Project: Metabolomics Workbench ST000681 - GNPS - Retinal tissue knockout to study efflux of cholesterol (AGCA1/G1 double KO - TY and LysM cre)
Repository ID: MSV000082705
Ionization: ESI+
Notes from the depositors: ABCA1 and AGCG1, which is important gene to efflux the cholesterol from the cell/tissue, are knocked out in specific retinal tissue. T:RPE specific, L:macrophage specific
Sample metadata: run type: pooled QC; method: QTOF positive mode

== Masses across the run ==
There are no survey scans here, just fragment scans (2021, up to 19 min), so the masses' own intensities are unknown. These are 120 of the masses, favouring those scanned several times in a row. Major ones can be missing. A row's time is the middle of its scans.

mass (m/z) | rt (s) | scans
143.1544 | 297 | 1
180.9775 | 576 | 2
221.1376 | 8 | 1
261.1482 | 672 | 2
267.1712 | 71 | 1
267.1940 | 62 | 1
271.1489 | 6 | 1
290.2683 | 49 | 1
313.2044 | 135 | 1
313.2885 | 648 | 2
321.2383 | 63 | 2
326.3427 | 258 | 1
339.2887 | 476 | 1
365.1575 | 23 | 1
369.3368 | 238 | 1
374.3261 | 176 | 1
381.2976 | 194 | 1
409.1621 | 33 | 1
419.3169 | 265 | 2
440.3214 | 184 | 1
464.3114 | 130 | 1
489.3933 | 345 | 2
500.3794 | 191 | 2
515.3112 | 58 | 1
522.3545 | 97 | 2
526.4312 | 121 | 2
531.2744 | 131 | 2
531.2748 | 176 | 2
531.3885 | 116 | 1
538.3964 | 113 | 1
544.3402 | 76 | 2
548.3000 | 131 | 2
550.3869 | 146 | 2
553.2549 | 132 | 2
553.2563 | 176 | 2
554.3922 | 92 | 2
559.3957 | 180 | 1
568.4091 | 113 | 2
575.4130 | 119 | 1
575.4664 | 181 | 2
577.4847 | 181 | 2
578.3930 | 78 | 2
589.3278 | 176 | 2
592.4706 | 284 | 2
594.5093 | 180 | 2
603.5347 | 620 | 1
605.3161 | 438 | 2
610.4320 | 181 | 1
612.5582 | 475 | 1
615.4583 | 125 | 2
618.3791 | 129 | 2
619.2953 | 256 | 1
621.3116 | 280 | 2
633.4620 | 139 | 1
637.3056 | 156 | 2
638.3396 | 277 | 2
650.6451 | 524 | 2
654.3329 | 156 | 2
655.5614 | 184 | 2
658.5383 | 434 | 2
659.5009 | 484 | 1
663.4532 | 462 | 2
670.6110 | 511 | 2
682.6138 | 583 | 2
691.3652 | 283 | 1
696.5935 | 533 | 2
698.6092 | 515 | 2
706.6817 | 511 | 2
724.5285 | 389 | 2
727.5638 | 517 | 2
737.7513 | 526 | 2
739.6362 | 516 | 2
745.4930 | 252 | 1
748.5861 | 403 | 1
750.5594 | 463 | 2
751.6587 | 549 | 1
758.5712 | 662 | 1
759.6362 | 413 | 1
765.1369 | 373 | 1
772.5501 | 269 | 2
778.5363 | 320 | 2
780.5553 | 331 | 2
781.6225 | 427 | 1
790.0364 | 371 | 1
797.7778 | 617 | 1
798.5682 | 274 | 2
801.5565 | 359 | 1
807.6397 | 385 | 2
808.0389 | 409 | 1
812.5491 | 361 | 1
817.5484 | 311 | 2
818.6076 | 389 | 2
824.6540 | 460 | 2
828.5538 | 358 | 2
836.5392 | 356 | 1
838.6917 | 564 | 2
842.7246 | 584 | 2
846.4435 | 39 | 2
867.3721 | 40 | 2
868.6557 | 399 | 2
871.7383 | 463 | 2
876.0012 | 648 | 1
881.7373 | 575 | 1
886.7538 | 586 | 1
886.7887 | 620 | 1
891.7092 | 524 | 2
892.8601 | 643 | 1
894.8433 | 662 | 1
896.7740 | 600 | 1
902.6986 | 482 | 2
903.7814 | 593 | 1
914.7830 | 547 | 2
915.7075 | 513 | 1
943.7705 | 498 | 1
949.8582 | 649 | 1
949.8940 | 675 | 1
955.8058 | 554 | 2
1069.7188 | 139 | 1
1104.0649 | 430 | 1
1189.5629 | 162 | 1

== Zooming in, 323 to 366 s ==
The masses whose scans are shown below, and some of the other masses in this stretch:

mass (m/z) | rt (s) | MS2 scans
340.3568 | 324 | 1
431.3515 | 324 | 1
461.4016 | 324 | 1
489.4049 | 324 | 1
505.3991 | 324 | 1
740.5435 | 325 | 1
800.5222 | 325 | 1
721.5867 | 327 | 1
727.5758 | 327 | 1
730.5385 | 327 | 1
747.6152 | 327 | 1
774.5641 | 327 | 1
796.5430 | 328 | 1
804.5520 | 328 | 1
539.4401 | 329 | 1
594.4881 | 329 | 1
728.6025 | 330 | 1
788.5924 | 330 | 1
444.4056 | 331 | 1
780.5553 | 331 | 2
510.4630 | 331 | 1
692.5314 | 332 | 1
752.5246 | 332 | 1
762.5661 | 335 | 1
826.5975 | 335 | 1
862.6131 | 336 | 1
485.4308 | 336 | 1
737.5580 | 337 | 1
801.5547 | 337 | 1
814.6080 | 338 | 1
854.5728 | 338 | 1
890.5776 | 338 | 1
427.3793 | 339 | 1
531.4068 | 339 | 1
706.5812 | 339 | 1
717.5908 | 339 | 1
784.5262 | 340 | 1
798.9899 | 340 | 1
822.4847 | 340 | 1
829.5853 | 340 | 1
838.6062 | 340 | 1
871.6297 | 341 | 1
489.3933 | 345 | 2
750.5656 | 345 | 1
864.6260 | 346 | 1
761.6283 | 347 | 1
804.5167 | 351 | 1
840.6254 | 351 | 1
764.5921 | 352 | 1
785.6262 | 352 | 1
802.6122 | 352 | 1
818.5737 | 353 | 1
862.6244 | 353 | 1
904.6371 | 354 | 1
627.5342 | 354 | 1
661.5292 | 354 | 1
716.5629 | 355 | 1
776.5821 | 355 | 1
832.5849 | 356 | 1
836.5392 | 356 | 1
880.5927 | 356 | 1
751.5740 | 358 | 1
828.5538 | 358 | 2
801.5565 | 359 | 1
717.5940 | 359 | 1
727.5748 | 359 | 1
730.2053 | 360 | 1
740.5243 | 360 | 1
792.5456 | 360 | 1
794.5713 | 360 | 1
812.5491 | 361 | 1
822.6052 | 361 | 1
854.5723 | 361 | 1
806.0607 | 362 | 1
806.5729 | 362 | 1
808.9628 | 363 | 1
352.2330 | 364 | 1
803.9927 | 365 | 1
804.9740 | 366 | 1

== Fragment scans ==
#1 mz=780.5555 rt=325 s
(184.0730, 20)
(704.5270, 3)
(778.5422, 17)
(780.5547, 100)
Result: [M+H]+ of PC 36:5, C44H78NO8P (rule-based lipid annotation).
Fragment ions:
- 184.0730 = C5H15NO4P+
- 704.5270 = C38H75NO8P+ (loss of C6H4)
- 780.5547 = C44H79NO8P+ (precursor)

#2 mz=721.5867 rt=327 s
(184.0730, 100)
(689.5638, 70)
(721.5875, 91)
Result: Ion formula probably C39H82N2O7P+. Confidence 0.85.
Fragment ions:
- 184.0730 = C5H15NO4P+
- 689.5638 = C38H78N2O6P+ (loss of CH4O)
- 721.5875 = C39H82N2O7P+ (precursor)

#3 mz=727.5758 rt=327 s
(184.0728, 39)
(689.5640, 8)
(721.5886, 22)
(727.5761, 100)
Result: Fragments are those of a sphingomyelin. Mass fits SM 36:3;O2, C41H79N2O6P, as [M+H]+. Only the total of carbons and double bonds is known.
Fragment ions:
- 184.0728 = C5H15NO4P+
- 727.5761 = C41H80N2O6P+ (precursor)

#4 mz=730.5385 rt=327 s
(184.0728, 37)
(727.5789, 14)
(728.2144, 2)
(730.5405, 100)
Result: Fragments are those of a phosphatidylcholine. Mass fits PC 32:2, C40H76NO8P, as [M+H]+. Only the total of carbons and double bonds is known.
Fragment ions:
- 184.0728 = C5H15NO4P+
- 730.5405 = C40H77NO8P+ (precursor)

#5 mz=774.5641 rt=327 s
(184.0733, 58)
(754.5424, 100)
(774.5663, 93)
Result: Ion formula probably C42H81NO9P+.

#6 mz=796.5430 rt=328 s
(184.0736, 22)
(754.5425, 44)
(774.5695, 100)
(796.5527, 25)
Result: Ion formula probably C42H80NNaO9P+. This ion alone may not settle the call. Some main peaks are unassigned, so the spectrum may be mixed.

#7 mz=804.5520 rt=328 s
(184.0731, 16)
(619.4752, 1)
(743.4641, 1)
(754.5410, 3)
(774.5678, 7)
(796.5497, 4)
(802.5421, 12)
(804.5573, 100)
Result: PC 38:7, C46H78NO8P, [M+H]+; phosphatidylcholine by its class-specific fragments. Only the total of carbons and double bonds is known.
Fragment ions:
- 184.0731 = C5H15NO4P+
- 754.5410 = C42H77NO8P+ (loss of C4H2)
- 804.5573 = C46H79NO8P+ (precursor)

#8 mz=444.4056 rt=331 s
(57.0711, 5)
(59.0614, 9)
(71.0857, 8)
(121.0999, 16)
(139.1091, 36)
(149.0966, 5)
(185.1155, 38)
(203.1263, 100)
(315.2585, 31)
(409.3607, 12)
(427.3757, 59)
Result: Ion C26H54NO4+, likely [M+NH4]+ of C26H50O4; structure open. Confidence 0.99.
Fragment ions:
- 57.0711 = C4H9+
- 71.0857 = C5H11+
- 121.0999 = C9H13+
- 149.0966 = C10H13O+
- 185.1155 = C10H17O3+
- 203.1263 = C10H19O4+
- 427.3757 = C26H51O4+ (loss of NH3)

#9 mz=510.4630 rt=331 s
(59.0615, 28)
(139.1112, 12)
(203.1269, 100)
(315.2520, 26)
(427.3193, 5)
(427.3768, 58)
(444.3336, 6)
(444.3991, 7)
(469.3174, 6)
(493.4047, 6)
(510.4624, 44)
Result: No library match. Formula candidates: C30H60N3O3+, score 0.36. Small ions: 59.0615 C2H7N2+.

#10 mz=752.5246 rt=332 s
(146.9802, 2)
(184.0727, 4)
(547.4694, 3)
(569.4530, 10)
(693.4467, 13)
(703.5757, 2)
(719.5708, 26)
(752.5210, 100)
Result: Ion formula probably C40H76NNaO8P+. Confidence 0.60. Class: Glycerophospholipids.
Fragment ions:
- 146.9802 = C2H5NaO4P+
- 693.4467 = C37H67NaO8P+ (loss of C3H9N)
- 752.5210 = C40H76NNaO8P+ (precursor)

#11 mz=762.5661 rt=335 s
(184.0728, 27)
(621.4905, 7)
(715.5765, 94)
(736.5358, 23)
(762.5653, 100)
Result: Ion formula probably C41H81NO9P+.

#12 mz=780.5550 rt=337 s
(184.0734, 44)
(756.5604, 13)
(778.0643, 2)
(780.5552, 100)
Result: Likely the lipid PC 36:5 (C44H78NO8P, [M+H]+). Confidence 0.83.
Fragment ions:
- 184.0734 = C5H15NO4P+
- 780.5552 = C44H79NO8P+ (precursor)

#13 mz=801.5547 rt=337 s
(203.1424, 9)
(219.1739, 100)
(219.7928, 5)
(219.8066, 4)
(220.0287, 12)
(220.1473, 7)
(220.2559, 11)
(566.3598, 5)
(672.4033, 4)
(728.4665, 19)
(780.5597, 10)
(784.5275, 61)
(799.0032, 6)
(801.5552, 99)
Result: Tentatively Irganox 3114, CC(C)(C)c1cc(Cn2c(=O)n(Cc3cc(C(C)(C)C)c(O)c(C(C)(C)C)c3)c(=O)n(Cc3cc(C(C)(C)C)c(O)c(C(C)(C)C)c3)c2=O)cc(C(C)(C)C)c1O (C48H69N3O6, [M+NH4]+). Confidence 0.66.
Fragment ions:
- 203.1424 = C14H19O+
- 219.1739 = C15H23O+
- 672.4033 = C40H54N3O6+ (loss of C8H19N)
- 728.4665 = C44H62N3O6+ (loss of C4H11N)
- 784.5275 = C48H70N3O6+ (loss of NH3)
- 801.5552 = C48H73N4O6+ (precursor)
Candidates for C48H69N3O6 [M+NH4]+, with the chance of each:
- Irganox 3114, CC(C)(C)c1cc(Cn2c(=O)n(Cc3cc(C(C)(C)C)c(O)c(C(C)(C)C)c3)c(=O)n(Cc3cc(C(C)(C)C)c(O)c(C(C)(C)C)c3)c2=O)cc(C(C)(C)C)c1O 0.66
- none of these 0.34

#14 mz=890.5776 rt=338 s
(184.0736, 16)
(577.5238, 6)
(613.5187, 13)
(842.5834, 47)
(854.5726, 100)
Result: Ion formula probably C46H85NO13P+. A better scan would help confirm this.

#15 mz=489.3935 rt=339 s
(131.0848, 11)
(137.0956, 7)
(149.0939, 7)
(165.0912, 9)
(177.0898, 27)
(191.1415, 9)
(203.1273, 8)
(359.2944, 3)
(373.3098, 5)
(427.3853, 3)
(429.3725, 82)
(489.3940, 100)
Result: Ion formula C31H53O4+; adduct and structure open. Confidence 0.98.
Fragment ions:
- 131.0848 = C10H11+
- 137.0956 = C9H13O+
- 165.0912 = C10H13O2+
- 177.0898 = C11H13O2+
- 191.1415 = C13H19O+
- 203.1273 = C10H19O4+
- 359.2944 = C24H39O2+ (loss of C7H14O2)
- 373.3098 = C25H41O2+ (loss of C6H12O2)
- 429.3725 = C29H49O2+ (loss of C2H4O2)
- 489.3940 = C31H53O4+ (precursor)

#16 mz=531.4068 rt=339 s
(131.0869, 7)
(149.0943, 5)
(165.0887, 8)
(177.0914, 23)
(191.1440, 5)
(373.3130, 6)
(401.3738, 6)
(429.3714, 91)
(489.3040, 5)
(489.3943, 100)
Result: Ion C33H55O5+, likely [M+H]+ of C33H54O5; structure open. Confidence 0.92.
Fragment ions:
- 177.0914 = C11H13O2+
- 191.1440 = C13H19O+
- 401.3738 = C28H49O+ (loss of C5H6O4)
- 429.3714 = C29H49O2+ (loss of C4H6O3)
- 489.3943 = C31H53O4+ (loss of C2H2O)
Candidates for C33H54O5 [M+H]+, with the chance of each:
- CC(=O)Oc1c(C)c(C)c2c(c1C)CC(OC(C)=O)C(C)(CCCC(C)CCCC(C)CCCC(C)C)O2 0.07
- CCCCCCCCCCCCCCCCC(COC(C)=O)C1Cc2c(C)c(OC(C)=O)c(C)c(C)c2O1 0.07
- CC(=O)OCC(=O)Oc1c(C)c(C)c2c(c1C)CCC(C)(CCCC(C)CCCC(C)CCCC(C)C)O2 0.05
- vitamin e succinate, Cc1c(C)c2c(c(C)c1OC(=O)CCC(=O)O)CCC(C)(CCCC(C)CCCC(C)CCCC(C)C)O2 0.05
- CCCCCCCCCCCCCCCCCCOC(=O)CC1Cc2c(C)c(OC(C)=O)c(C)c(C)c2O1 0.04
- none of these 0.72

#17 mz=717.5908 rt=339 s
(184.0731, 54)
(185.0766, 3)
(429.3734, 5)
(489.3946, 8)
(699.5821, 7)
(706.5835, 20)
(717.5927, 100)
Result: Fragments are those of a sphingomyelin. Mass fits SM 35:1;O2, C40H81N2O6P, as [M+H]+. Only the total of carbons and double bonds is known.
Fragment ions:
- 184.0731 = C5H15NO4P+
- 699.5821 = C40H80N2O5P+ (loss of H2O)
- 717.5927 = C40H82N2O6P+ (precursor)

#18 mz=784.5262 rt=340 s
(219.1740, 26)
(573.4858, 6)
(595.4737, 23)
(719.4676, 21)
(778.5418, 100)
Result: Appears at about the same time as scan 13, and the two masses fit one molecule, C48H69N3O6, as [M+NH4]+ there and [M+H]+ here. So this ion is probably C48H70N3O6+.

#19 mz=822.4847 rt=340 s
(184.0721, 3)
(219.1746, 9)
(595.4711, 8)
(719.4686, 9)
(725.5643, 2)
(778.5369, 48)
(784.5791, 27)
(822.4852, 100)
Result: Appears at about the same time as scan 13, and together they fit one molecule, C48H69N3O6, as [M+NH4]+ there and [M+K]+ here. The ion is then C48H69KN3O6+.

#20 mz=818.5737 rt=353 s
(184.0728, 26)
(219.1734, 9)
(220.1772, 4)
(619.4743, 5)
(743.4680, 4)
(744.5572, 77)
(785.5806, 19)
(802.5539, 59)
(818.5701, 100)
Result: Ion formula probably C47H81NO8P+. A better scan would help confirm this.

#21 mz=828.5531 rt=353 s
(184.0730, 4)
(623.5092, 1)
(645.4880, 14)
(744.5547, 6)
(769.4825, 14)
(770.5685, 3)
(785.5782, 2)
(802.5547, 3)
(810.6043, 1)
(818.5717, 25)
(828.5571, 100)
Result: Ion formula probably C46H80NNaO8P+. A better scan would help confirm this.

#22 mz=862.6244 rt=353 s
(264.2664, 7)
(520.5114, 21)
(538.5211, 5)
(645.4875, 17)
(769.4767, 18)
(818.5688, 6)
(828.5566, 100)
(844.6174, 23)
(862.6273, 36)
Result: Ion formula probably C46H88NO13+. Some main peaks are unassigned, so the spectrum may be mixed.

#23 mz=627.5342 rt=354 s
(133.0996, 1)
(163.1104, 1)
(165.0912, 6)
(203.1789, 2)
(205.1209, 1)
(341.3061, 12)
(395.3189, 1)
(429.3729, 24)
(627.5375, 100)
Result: Ion formula probably C41H71O4+.
Fragment ions:
- 133.0996 = C10H13+
- 163.1104 = C11H15O+
- 165.0912 = C10H13O2+
- 203.1789 = C15H23+
- 205.1209 = C13H17O2+
- 341.3061 = C21H41O3+
- 429.3729 = C29H49O2+ (loss of C12H22O2)
- 627.5375 = C41H71O4+ (precursor)

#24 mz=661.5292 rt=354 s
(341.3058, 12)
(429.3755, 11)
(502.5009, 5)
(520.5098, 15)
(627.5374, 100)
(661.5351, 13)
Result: Ion formula probably C36H74N2O6P+. Some main peaks are unassigned, so the spectrum may be mixed.

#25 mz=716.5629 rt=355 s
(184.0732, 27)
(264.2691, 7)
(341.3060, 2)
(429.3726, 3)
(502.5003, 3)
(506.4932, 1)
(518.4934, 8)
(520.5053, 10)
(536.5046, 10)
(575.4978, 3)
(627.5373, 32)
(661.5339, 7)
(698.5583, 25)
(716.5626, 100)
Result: ether phosphatidylcholine; PC O-32:2; C40H78NO7P; [M+H]+. Sum composition; the individual chains are not resolved.
Fragment ions:
- 184.0732 = C5H15NO4P+
- 264.2691 = C18H34N+
- 341.3060 = C21H41O3+
- 502.5003 = C34H64NO+
- 506.4932 = C33H64NO2+
- 518.4934 = C34H64NO2+ (loss of C6H15O5P)
- 520.5053 = C34H66NO2+ (loss of C6H13O5P)
- 536.5046 = C34H66NO3+ (loss of C6H13O4P)
- 716.5626 = C40H79NO7P+ (precursor)

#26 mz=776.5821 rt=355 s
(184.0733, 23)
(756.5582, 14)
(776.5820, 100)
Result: Ion formula probably C42H83NO9P+. Confidence 0.88.
Fragment ions:
- 184.0733 = C5H15NO4P+
- 776.5820 = C42H83NO9P+ (precursor)

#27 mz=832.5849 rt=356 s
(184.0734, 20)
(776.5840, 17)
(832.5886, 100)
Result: Ion C48H83NO8P+, likely [M+H]+ of C48H82NO8P; structure open. A better scan would help confirm this. Confidence 0.87.
Fragment ions:
- 184.0734 = C5H15NO4P+
- 832.5886 = C48H83NO8P+ (precursor)

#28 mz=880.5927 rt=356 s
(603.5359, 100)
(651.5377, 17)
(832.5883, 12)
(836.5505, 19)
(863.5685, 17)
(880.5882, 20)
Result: phosphatidylinositol; PI 36:2; C45H83O13P; [M+NH4]+. Only the total of carbons and double bonds is known.
Fragment ions:
- 603.5359 = C39H71O4+
- 863.5685 = C45H84O13P+ (loss of NH3)
- 880.5882 = C45H87NO13P+ (precursor)

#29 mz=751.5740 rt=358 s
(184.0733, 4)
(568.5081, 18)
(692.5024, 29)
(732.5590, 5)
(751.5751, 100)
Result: Lipid SM 36:2;O2 (C41H81N2O6P, [M+Na]+); chains and positions are not fixed. Confidence 0.96.
Fragment ions:
- 692.5024 = C38H72NNaO6P+ (loss of C3H9N)
- 751.5751 = C41H81N2NaO6P+ (precursor)

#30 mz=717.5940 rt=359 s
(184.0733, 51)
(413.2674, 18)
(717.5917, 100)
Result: Lipid: SM 35:1;O2 (C40H81N2O6P, [M+H]+). Sum composition; the individual chains are not resolved.
Fragment ions:
- 184.0733 = C5H15NO4P+
- 717.5917 = C40H82N2O6P+ (precursor)

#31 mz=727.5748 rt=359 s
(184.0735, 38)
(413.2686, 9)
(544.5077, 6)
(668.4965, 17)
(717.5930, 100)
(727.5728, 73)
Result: Ion formula probably C41H80N2O6P+.

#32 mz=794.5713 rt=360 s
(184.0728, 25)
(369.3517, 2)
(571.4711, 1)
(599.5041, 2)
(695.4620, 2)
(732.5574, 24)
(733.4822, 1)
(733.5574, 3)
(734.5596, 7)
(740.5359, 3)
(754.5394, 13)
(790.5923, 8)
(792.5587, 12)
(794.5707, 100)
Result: Ion formula C45H81NO8P+; adduct and structure open.

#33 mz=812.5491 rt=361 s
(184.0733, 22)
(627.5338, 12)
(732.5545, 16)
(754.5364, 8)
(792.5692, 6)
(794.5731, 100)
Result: Ion formula probably C44H79NO10P+. Some main peaks are unassigned, so the spectrum may be mixed.

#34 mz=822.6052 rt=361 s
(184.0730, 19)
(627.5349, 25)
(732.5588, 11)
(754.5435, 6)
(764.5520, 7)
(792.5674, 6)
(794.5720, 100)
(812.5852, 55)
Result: Ion C47H85NO8P+, likely [M+H]+ of C47H84NO8P; structure open. A better scan would help confirm this. Confidence 0.78.
Fragment ions:
- 184.0730 = C5H15NO4P+
- 627.5349 = C41H71O4+ (loss of C6H14NO4P)
- 732.5588 = C47H74NO5+
- 764.5520 = C44H79NO7P+ (loss of C3H6O)
- 794.5720 = C45H81NO8P+ (loss of C2H4)

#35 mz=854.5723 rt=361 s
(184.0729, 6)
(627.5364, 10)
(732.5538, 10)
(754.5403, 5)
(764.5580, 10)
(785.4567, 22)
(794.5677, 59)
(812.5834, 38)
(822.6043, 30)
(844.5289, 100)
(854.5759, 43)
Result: Ion formula probably C50H81NO8P+. Some main peaks are unassigned, so the spectrum may be mixed.

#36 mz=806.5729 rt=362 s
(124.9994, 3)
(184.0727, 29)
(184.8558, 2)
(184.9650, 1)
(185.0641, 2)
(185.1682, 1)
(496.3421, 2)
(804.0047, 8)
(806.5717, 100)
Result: Level 3: PC 38:6 | C46H80NO8P | [M+H]+.
Fragment ions:
- 124.9994 = C2H6O4P+
- 184.0727 = C5H15NO4P+
- 806.5717 = C46H81NO8P+ (precursor)

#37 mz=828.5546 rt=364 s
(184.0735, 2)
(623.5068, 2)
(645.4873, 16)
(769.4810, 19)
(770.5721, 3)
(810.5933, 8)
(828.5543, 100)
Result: Elutes with scan 36, and together they fit one molecule, C46H80NO8P, as [M+H]+ there and [M+Na]+ here. The ion is then C46H80NNaO8P+.
Fragment ions:
- 769.4810 = C43H71NaO8P+ (loss of C3H9N)
- 828.5543 = C46H80NNaO8P+ (precursor)

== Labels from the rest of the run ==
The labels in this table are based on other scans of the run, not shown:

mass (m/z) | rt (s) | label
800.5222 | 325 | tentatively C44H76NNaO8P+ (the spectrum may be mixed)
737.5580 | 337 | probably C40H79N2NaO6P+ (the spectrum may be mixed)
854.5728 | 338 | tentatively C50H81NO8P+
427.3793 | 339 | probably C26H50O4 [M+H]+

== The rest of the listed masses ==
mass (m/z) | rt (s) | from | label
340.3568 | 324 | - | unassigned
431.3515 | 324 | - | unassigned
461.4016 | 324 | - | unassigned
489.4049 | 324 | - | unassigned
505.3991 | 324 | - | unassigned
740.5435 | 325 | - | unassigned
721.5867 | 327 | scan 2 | tentatively C39H82N2O7P+
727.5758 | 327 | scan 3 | SM 36:3;O2, C41H79N2O6P [M+H]+
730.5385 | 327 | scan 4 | PC 32:2, C40H76NO8P [M+H]+
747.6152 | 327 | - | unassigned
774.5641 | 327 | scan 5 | tentatively C42H81NO9P+
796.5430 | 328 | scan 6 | tentatively C42H80NNaO9P+ (the spectrum may be mixed)
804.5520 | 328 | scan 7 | PC 38:7, C46H78NO8P [M+H]+
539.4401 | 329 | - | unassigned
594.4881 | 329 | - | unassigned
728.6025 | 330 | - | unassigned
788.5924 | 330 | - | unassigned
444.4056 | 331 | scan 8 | probably C26H50O4 [M+NH4]+
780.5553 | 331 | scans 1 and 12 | PC 36:5, C44H78NO8P [M+H]+
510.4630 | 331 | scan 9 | unassigned
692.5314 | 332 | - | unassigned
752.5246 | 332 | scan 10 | tentatively C40H76NNaO8P+
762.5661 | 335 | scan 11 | tentatively C41H81NO9P+
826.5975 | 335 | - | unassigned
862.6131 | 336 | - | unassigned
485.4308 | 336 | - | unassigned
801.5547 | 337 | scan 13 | tentatively Irganox 3114, C48H69N3O6 [M+NH4]+, usually a lab contaminant
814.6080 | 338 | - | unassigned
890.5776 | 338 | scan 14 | tentatively C46H85NO13P+
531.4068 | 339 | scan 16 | probably C33H54O5 [M+H]+
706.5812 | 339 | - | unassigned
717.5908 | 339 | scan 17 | SM 35:1;O2, C40H81N2O6P [M+H]+
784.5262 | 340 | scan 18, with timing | probably [M+H]+ of the molecule that gives 801.5547 (tentatively Irganox 3114), usually a lab contaminant
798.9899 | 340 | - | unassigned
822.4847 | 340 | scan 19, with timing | probably [M+K]+ of the molecule that gives 801.5547 (tentatively Irganox 3114), usually a lab contaminant
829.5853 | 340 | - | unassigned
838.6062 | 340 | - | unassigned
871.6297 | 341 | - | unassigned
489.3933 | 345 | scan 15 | C31H53O4+
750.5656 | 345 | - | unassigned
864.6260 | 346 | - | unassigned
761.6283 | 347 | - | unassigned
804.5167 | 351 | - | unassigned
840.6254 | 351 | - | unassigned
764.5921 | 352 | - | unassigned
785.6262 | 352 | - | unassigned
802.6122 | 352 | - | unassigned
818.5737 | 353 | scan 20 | tentatively C47H81NO8P+
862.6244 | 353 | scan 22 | tentatively C46H88NO13+ (the spectrum may be mixed)
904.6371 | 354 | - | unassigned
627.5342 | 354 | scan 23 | tentatively C41H71O4+
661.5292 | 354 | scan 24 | tentatively C36H74N2O6P+ (the spectrum may be mixed)
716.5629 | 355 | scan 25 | PC O-32:2, C40H78NO7P [M+H]+
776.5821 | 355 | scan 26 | tentatively C42H83NO9P+
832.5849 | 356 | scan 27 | probably C48H82NO8P [M+H]+
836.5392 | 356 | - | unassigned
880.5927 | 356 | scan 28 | PI 36:2, C45H83O13P [M+NH4]+
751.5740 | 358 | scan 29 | SM 36:2;O2, C41H81N2O6P [M+Na]+
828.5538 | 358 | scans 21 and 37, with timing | probably [M+Na]+ of the molecule that gives 806.5729 (PC 38:6)
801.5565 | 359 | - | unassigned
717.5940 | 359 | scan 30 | SM 35:1;O2, C40H81N2O6P [M+H]+
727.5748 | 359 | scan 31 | tentatively C41H80N2O6P+
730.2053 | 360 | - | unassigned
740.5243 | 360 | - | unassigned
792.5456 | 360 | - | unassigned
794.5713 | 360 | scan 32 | probably C45H81NO8P+
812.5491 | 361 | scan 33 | tentatively C44H79NO10P+ (the spectrum may be mixed)
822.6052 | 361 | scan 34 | probably C47H84NO8P [M+H]+
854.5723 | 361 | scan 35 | tentatively C50H81NO8P+ (the spectrum may be mixed)
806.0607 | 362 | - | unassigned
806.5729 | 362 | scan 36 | PC 38:6, C46H80NO8P [M+H]+
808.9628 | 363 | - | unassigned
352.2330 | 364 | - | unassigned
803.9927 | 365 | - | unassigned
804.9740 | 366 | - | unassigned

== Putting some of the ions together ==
- At 337 s, 3 masses probably come from one molecule, tentatively Irganox 3114 (C48H69N3O6), usually a lab contaminant: 801.5547 [M+NH4]+, 784.5262 [M+H]+ and 822.4847 [M+K]+.
- At 362 s, 2 masses probably come from one molecule, PC 38:6 (C46H80NO8P): 806.5729 [M+H]+ and 828.5538 [M+Na]+.